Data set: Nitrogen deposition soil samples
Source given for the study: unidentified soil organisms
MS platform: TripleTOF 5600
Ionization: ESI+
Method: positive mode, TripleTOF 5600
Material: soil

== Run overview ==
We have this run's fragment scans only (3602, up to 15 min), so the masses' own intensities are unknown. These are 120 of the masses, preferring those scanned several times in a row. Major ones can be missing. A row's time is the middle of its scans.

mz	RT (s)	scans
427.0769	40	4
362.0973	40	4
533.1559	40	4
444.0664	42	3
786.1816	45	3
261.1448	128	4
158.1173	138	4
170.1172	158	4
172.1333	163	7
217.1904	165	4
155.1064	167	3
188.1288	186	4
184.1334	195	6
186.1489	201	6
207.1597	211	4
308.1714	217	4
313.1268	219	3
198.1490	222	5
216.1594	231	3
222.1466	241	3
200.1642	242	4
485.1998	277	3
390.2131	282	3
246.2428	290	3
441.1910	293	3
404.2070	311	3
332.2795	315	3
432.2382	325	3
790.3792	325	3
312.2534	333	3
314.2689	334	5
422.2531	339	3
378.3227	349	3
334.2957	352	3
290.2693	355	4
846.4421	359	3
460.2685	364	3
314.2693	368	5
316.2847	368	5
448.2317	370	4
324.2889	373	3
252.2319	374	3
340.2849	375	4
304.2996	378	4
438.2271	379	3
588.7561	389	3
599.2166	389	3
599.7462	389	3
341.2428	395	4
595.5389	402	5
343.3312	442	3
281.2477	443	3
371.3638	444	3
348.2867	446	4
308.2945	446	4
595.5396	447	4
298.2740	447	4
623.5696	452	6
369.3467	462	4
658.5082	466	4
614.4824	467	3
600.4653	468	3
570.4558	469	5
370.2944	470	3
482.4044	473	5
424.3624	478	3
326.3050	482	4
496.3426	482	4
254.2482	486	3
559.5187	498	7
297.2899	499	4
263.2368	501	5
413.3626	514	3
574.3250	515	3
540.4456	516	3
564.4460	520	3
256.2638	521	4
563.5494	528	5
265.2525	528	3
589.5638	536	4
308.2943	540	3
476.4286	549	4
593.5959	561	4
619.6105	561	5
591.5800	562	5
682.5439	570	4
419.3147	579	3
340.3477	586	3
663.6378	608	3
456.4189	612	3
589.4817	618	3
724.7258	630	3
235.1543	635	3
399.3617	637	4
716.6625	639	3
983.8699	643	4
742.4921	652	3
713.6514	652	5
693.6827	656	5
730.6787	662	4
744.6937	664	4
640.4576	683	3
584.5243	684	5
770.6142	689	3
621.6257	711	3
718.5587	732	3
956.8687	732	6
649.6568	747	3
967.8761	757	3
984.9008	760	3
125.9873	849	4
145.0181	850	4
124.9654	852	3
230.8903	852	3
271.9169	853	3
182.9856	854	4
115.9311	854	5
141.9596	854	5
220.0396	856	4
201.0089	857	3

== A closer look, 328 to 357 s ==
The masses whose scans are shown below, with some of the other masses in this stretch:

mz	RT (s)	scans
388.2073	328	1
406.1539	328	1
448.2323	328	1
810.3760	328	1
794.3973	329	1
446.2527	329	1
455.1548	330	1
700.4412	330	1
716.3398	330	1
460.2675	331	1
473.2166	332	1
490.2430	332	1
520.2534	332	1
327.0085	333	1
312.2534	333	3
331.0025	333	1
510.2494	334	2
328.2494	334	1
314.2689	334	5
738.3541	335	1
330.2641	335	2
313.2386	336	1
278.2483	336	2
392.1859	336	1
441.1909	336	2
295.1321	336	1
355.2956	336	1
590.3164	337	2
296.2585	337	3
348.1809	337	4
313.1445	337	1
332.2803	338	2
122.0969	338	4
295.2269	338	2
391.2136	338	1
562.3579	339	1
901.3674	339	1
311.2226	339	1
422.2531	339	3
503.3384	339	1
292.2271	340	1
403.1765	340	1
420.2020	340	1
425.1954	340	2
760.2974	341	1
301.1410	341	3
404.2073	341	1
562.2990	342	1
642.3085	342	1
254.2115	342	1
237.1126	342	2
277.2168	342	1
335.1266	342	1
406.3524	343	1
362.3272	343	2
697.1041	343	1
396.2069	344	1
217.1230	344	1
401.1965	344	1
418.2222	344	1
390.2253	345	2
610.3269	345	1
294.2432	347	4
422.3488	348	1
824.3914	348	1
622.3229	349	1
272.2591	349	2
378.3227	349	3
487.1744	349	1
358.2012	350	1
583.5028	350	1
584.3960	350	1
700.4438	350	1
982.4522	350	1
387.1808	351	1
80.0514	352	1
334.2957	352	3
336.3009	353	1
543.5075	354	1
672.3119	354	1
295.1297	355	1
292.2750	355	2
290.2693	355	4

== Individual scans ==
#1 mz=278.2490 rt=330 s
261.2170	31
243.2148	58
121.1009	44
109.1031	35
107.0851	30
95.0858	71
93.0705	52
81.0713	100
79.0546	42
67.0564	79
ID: Peaks explained: 121.1009 C9H13+, 107.0851 C8H11+, 95.0858 C7H11+, 93.0705 C7H9+, 81.0713 C6H9+, 79.0546 C6H7+. Ion formula C18H32NO+; adduct and structure open. Estimated probability 0.98.

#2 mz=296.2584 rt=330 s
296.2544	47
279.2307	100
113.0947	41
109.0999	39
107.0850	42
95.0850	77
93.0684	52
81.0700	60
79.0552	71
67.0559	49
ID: Peaks explained: 279.2307 C18H31O2+, 95.0850 C7H11+, 81.0700 C6H9+, 79.0552 C6H7+. Ion formula C18H34NO2+; adduct and structure open. Estimated probability 0.98.

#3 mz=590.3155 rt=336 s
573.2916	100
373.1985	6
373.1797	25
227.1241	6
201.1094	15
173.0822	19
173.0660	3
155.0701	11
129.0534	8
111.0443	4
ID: Peaks explained: 573.2916 C28H45O12+, 173.0822 C8H13O4+. C28H48NO12+; most likely C28H44O12 as [M+NH4]+. No structure assigned. Estimated probability 0.94.
Structure candidates for C28H44O12 [M+NH4]+, most likely first:
  O=C1CCCCC(=O)OCCCCOC(=O)CCC(=O)OCCCCOC(=O)CCCCC(=O)OCCCCO1 (in silico), p=0.11
  not listed, p=0.89

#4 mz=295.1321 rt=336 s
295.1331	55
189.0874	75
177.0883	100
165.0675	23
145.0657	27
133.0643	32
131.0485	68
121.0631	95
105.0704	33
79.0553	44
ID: Fragment formulas: 133.0643 C9H9O+, 131.0485 C9H7O+, 105.0704 C8H9+, 79.0553 C6H7+. Best ion formula, uncertain: C19H19O3+. Much of the strong signal is not assigned to this ion.

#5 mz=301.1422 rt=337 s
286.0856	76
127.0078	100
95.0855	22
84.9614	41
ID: Best ion formula, uncertain: C16H22NaO4+. This scan alone may not settle the call.

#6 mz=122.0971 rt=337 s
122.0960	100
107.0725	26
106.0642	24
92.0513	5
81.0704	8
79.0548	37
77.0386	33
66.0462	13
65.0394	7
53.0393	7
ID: C8H12N+; most likely C8H11N as [M+H]+. No structure assigned. Estimated probability 0.98. Likely class: Pyridines and derivatives.
Structure candidates for C8H11N [M+H]+, most likely first:
  2,4,6-Trimethylpyridine, Cc1cc(C)nc(C)c1, p=0.15
  2,3,6-trimethylpyridine, Cc1ccc(C)c(C)n1, p=0.06
  2,3,5-Trimethylpyridine, Cc1cnc(C)c(C)c1, p=0.04
  not listed, p=0.75

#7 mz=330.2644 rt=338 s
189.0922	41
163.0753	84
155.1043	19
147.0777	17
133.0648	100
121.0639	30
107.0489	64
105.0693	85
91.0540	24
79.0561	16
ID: Peaks explained: 163.0753 C10H11O2+, 133.0648 C9H9O+, 121.0639 C8H9O+, 107.0489 C7H7O+, 105.0693 C8H9+, 91.0540 C7H7+. Best ion formula, uncertain: C18H36NO4+. Estimated probability 0.77.

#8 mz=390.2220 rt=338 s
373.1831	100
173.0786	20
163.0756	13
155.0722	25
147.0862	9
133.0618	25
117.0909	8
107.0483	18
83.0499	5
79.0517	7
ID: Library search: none. Ranked ion formulas (unconfirmed): C17H32N3O7+ 0.09.

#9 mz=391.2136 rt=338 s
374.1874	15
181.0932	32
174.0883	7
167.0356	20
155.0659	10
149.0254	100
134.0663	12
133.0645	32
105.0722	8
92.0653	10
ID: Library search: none. No confident formula. Mass differences fit NH3 to 374.1874.

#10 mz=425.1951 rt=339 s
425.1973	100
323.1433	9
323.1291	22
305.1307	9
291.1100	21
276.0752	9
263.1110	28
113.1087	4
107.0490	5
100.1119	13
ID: Ion formula C25H29O6+; adduct and structure open. This scan alone may not settle the call.

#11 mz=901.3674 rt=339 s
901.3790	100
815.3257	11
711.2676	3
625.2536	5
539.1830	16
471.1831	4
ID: [M+Na]+ of C40H62O21; best candidate, uncertain: CC(O)CC(=O)OC(C)CC(=O)OC(C)CC(=O)OC(C)CC(=O)OC(C)CC(=O)OC(C)CC(=O)OC(C)CC(=O)OC(C)CC(=O)OC(C)CC(=O)OC(C)CC(=O)O. This ion alone may not settle the call. Estimated probability 0.65.

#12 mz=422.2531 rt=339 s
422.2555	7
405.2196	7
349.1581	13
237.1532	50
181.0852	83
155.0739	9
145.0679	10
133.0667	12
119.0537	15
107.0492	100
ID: C23H36NO6+; most likely C23H32O6 as [M+NH4]+. No structure assigned. This scan alone may not settle the call. Estimated probability 0.88.

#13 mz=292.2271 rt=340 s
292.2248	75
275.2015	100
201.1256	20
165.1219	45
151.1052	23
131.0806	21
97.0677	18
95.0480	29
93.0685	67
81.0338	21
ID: Ion formula C18H30NO2+; adduct and structure open. Estimated probability 0.96.

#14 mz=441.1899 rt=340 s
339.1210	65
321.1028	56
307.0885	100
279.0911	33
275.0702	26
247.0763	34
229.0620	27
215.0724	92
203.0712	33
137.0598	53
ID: Best ion formula, uncertain: C25H29O7+. This scan alone may not settle the call.

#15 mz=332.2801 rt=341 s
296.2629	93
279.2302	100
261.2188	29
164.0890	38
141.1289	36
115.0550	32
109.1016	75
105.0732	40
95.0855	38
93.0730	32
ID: Peaks explained: 279.2302 C18H31O2+, 141.1289 C9H17O+, 115.0550 C9H7+, 109.1016 C8H13+, 95.0855 C7H11+. C18H38NO4+; most likely C18H34O4 as [M+NH4]+. No structure assigned.

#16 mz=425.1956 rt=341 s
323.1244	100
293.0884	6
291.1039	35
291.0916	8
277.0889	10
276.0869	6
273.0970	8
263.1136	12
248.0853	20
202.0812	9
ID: Ion formula C25H29O6+; adduct and structure open. This scan alone may not settle the call.

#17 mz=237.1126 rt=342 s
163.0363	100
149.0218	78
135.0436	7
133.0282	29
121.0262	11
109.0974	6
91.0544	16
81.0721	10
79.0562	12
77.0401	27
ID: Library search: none. No confident formula. Mass differences fit C6H10O4 to 91.0544. Small ions: 91.0544 C7H7+. Possible markers: 91.0544 (benzyl or tropylium).

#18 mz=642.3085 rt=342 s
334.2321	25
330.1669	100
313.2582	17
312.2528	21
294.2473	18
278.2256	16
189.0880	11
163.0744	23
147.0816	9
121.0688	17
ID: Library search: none. No confident formula.

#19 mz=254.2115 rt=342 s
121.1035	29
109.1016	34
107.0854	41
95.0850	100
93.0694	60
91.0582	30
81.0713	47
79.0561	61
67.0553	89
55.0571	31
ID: Peaks explained: 95.0850 C7H11+, 67.0553 C5H7+. Ion formula C15H28NO2+; adduct and structure open. Estimated probability 0.99.

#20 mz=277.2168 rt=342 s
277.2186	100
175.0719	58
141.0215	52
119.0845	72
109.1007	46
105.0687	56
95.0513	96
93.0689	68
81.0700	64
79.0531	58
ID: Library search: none. No confident formula. Small ions: 81.0700 C6H9+.

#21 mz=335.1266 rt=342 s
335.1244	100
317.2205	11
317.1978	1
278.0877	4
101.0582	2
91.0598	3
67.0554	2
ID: Best ion formula, uncertain: C19H20NaO4+. This ion alone may not settle the call.

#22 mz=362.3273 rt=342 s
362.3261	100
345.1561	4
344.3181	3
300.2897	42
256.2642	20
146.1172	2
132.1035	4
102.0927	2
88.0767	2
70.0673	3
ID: Assigned ions: 300.2897 C18H38NO2+, 256.2642 C16H34NO+, 132.1035 C6H14NO2+. Tentatively CCCCCCCCCCCCN(CCOCCO)CCOCCO or a related isomer (C20H43NO4, [M+H]+). Estimated probability 0.55. Likely class: Organonitrogen compounds.

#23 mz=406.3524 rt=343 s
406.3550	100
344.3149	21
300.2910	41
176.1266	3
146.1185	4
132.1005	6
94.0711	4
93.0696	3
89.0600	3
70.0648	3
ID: Assigned product ions: 344.3149 C20H42NO3+, 300.2910 C18H38NO2+, 176.1266 C8H18NO3+, 146.1185 C7H16NO2+, 132.1005 C6H14NO2+, 70.0648 C4H8N+. Tentatively CCCCCCCCCCCCN(CCOCCO)CCOCCOCCO or a related isomer (C22H47NO5, [M+H]+). Estimated probability 0.64.

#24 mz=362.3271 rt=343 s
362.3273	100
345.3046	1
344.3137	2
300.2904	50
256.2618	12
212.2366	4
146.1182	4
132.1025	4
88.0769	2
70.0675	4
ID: Assigned ions: 344.3137 C20H42NO3+, 300.2904 C18H38NO2+, 256.2618 C16H34NO+, 212.2366 C14H30N+, 146.1182 C7H16NO2+, 132.1025 C6H14NO2+. Ion formula C20H44NO4+; adduct and structure open. Estimated probability 1.00. Likely class: Organonitrogen compounds.

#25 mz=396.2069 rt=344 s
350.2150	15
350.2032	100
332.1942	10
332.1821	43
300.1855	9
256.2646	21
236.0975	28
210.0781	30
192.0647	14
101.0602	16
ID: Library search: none. No confident formula. Mass differences fit CH2O2 to 350.2032.

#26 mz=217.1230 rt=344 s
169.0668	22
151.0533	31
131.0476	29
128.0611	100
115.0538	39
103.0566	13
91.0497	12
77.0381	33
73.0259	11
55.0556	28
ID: Fragment formulas: 151.0533 C12H7+, 115.0538 C9H7+, 77.0381 C6H5+, 55.0556 C4H7+. C14H17O2+; most likely C14H16O2 as [M+H]+. No structure assigned. Estimated probability 0.81.

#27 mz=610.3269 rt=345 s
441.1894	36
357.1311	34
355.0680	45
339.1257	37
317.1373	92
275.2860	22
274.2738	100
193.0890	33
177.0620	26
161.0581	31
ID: Assigned ions: 355.0680 C15H15O10+, 339.1257 C13H23O10+, 317.1373 C18H21O5+, 274.2738 C16H36NO2+. Best ion formula, uncertain: C31H48NO11+. Estimated probability 0.56.

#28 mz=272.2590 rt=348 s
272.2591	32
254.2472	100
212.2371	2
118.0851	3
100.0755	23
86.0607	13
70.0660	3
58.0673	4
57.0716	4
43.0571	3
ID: Fragments: 254.2472 C16H32NO+, 100.0755 C5H10NO+. Ion formula C16H34NO2+; adduct and structure open. Possibly formed in the source. Estimated probability 1.00.

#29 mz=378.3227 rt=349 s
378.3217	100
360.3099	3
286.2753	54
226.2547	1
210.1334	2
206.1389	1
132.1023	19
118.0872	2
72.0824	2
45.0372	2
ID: Fragment formulas: 360.3099 C20H42NO4+, 286.2753 C17H36NO2+, 132.1023 C6H14NO2+. Ion formula C20H44NO5+; adduct and structure open. Estimated probability 0.97.
Structure candidates for C20H44NO5 [M]+, most likely first:
  CCCCCCCCCCCC[N+](CCO)(CC(O)CO)CC(O)CO (in silico), p=0.20
  not listed, p=0.80

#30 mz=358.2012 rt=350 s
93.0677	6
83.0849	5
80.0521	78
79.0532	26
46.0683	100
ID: Fragment formulas: 83.0849 C6H11+, 79.0532 C6H7+. Best ion formula, uncertain: C21H28NO4+. Much of the strong signal is not assigned to this ion.

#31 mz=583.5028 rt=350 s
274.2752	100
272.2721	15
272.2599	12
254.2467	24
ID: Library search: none. Ranked ion formulas (unconfirmed): C34H67N2O5+ 0.26.

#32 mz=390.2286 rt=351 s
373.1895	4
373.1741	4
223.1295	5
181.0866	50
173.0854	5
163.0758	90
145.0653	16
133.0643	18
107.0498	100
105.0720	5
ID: Assigned product ions: 181.0866 C10H13O3+, 163.0758 C10H11O2+, 107.0498 C7H7O+. C22H32NO5+; most likely C22H28O5 as [M+NH4]+. No structure assigned. Estimated probability 0.89. Likely class: Benzene and substituted derivatives.
Structure candidates for C22H28O5 [M+NH4]+, most likely first:
  CC(C)OCC(O)COc1ccc(Cc2ccc(OCC3CO3)cc2)cc1 (in silico), p=0.16
  not listed, p=0.84

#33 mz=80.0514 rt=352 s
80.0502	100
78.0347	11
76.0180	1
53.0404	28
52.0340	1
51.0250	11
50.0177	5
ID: Ion formula C5H6N+; adduct and structure open.

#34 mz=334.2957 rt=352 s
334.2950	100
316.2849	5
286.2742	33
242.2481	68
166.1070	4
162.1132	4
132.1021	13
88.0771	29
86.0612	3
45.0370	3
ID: Fragment formulas: 286.2742 C17H36NO2+, 242.2481 C15H32NO+, 132.1021 C6H14NO2+, 88.0771 C4H10NO+. C18H40NO4+; most likely C18H39NO4 as [M+H]+. No structure assigned. Estimated probability 0.93. Likely class: Organonitrogen compounds.
Structure candidates for C18H39NO4 [M+H]+, most likely first:
  CCCCCCCCCCCC[N+]([O-])(CCO)CCOCCO (in silico), p=0.12
  3-[2,3-dihydroxypropyl(dodecyl)amino]propane-1,2-diol, CCCCCCCCCCCCN(CC(O)CO)CC(O)CO, p=0.11
  not listed, p=0.77

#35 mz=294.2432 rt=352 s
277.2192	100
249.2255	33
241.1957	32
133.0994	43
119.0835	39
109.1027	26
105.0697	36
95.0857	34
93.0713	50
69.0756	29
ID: Fragments: 105.0697 C8H9+, 93.0713 C7H9+. Ion formula C18H32NO2+; adduct and structure open. Estimated probability 0.96.

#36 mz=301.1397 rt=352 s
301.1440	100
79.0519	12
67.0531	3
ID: Best ion formula, uncertain: C16H22NaO4+. This scan alone may not settle the call. Estimated probability 0.77.

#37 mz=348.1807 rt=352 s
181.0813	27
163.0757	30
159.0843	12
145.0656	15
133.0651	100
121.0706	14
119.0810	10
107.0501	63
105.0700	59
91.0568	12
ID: Assigned ions: 133.0651 C9H9O+, 107.0501 C7H7O+. C19H26NO5+; most likely C19H22O5 as [M+NH4]+. No structure assigned. Estimated probability 0.72.
Structure candidates for C19H22O5 [M+NH4]+, most likely first:
  OCC(O)COc1ccc(Cc2ccc(OCC3CO3)cc2)cc1, p=0.09
  OCC(O)COc1ccccc1Cc1ccccc1OCC1CO1, p=0.06
  OCC(O)COc1ccccc1Cc1ccc(OCC2CO2)cc1, p=0.05
  not listed, p=0.80

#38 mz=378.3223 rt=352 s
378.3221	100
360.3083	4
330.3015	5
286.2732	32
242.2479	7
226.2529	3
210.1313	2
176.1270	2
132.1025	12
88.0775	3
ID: Assigned ions: 286.2732 C17H36NO2+, 132.1025 C6H14NO2+. C20H44NO5+; most likely C20H44NO5 as [M]+. No structure assigned. Estimated probability 0.80.
Structure candidates for C20H44NO5 [M]+, most likely first:
  CCCCCCCCCCCC[N+](CCO)(CC(O)CO)CC(O)CO (in silico), p=0.16
  not listed, p=0.84

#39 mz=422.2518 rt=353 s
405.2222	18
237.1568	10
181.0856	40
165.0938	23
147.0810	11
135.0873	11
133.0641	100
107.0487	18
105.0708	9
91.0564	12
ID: Fragments: 181.0856 C10H13O3+, 147.0810 C10H11O+, 133.0641 C9H9O+, 107.0487 C7H7O+, 105.0708 C8H9+. C23H36NO6+; most likely C23H32O6 as [M+NH4]+. No structure assigned. Estimated probability 0.92.

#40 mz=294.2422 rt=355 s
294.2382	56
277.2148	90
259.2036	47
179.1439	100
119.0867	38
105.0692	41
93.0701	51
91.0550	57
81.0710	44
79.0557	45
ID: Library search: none. Ranked ion formulas (unconfirmed): C18H32NO2+ 0.89. If C18H32NO2+: assigned product ions: 277.2148 C18H29O2+, 259.2036 C18H27O+, 179.1439 C12H19O+, 93.0701 C7H9+, 91.0550 C7H7+, 79.0557 C6H7+. Mass differences fit NH3 to 277.2148, H2O + NH3 to 259.2036.

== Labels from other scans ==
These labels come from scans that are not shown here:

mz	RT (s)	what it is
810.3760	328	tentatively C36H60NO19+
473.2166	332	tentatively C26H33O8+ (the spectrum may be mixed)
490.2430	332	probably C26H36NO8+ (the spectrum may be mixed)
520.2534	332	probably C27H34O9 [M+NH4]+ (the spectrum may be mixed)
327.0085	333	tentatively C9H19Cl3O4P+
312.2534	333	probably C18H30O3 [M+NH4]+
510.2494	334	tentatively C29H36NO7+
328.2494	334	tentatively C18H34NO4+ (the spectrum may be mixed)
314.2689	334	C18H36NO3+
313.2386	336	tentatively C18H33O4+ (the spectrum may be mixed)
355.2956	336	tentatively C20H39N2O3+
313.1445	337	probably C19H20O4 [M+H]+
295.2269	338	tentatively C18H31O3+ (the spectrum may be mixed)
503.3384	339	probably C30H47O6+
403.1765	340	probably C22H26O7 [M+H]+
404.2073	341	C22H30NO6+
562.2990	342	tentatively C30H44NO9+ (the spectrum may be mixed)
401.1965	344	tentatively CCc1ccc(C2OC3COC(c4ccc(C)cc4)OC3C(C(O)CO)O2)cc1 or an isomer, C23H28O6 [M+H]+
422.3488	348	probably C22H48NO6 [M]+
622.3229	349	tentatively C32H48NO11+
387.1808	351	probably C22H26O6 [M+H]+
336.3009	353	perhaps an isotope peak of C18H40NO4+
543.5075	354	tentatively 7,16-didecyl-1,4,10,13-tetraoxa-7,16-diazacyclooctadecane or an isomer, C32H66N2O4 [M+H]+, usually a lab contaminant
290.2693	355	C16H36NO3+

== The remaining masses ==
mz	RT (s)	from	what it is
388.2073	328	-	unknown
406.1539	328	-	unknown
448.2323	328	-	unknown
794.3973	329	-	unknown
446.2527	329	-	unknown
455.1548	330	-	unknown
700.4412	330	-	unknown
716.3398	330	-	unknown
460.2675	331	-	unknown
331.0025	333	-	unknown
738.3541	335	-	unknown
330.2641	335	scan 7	tentatively C18H36NO4+
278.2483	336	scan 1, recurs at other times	C18H32NO+ (perhaps background, or a peak's tail)
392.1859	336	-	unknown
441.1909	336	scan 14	tentatively C25H29O7+
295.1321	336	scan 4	tentatively C19H19O3+ (the spectrum may be mixed)
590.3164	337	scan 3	probably C28H44O12 [M+NH4]+
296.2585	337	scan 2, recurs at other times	C18H34NO2+ (perhaps background, or a peak's tail)
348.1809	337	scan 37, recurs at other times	probably C19H22O5 [M+NH4]+ (perhaps background, or a peak's tail)
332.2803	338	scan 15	probably C18H34O4 [M+NH4]+
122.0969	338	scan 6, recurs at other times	probably C8H11N [M+H]+ (perhaps background, or a peak's tail)
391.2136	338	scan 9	unknown
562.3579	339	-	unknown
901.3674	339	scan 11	tentatively CC(O)CC(=O)OC(C)CC(=O)OC(C)CC(=O)OC(C)CC(=O)OC(C)CC(=O)OC(C)CC(=O)OC(C)CC(=O)OC(C)CC(=O)OC(C)CC(=O)OC(C)CC(=O)O, C40H62O21 [M+Na]+
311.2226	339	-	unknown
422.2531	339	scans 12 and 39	probably C23H32O6 [M+NH4]+
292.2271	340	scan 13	C18H30NO2+
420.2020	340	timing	probably [M+NH4]+ of the molecule that gives 403.1765 (C22H26O7)
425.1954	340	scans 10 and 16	probably C25H29O6+
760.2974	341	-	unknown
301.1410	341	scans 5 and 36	tentatively C16H22NaO4+
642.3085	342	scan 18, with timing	probably [2M+NH4]+ of the molecule that gives 313.1445 (C19H20O4)
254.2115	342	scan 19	C15H28NO2+
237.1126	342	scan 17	unknown
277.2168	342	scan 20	unknown
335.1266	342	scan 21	tentatively C19H20NaO4+
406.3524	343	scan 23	tentatively CCCCCCCCCCCCN(CCOCCO)CCOCCOCCO or an isomer, C22H47NO5 [M+H]+, usually a lab contaminant
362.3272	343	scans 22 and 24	tentatively CCCCCCCCCCCCN(CCOCCO)CCOCCO or an isomer, C20H43NO4 [M+H]+, usually a lab contaminant
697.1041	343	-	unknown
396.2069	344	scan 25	unknown
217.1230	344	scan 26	probably C14H16O2 [M+H]+
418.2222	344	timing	probably [M+NH4]+ of the molecule that gives 401.1965 (C23H28O6)
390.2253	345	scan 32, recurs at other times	probably C22H28O5 [M+NH4]+ (perhaps background, or a peak's tail)
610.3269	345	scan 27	tentatively C31H48NO11+
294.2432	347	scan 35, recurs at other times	C18H32NO2+ (perhaps background, or a peak's tail)
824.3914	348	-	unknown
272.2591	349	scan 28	C16H34NO2+
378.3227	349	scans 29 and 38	probably C20H44NO5 [M]+
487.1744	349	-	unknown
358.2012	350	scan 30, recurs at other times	tentatively C21H28NO4+ (the spectrum may be mixed) (perhaps background, or a peak's tail)
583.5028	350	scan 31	unknown
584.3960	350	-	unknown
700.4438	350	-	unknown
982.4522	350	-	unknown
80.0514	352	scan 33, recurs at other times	probably C5H6N+ (perhaps background, or a peak's tail)
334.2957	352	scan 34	probably C18H39NO4 [M+H]+
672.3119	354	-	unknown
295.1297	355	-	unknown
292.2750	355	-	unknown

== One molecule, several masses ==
- At 337 s, 2 masses probably come from one molecule, C19H20O4: 313.1445 [M+H]+ and 642.3085 [2M+NH4]+.
- At 340 s, 2 masses probably come from one molecule, C22H26O7: 403.1765 [M+H]+ and 420.2020 [M+NH4]+.
- At 344 s, 2 masses probably come from one molecule, tentatively CCc1ccc(C2OC3COC(c4ccc(C)cc4)OC3C(C(O)CO)O2)cc1 or an isomer (C23H28O6): 401.1965 [M+H]+ and 418.2222 [M+NH4]+.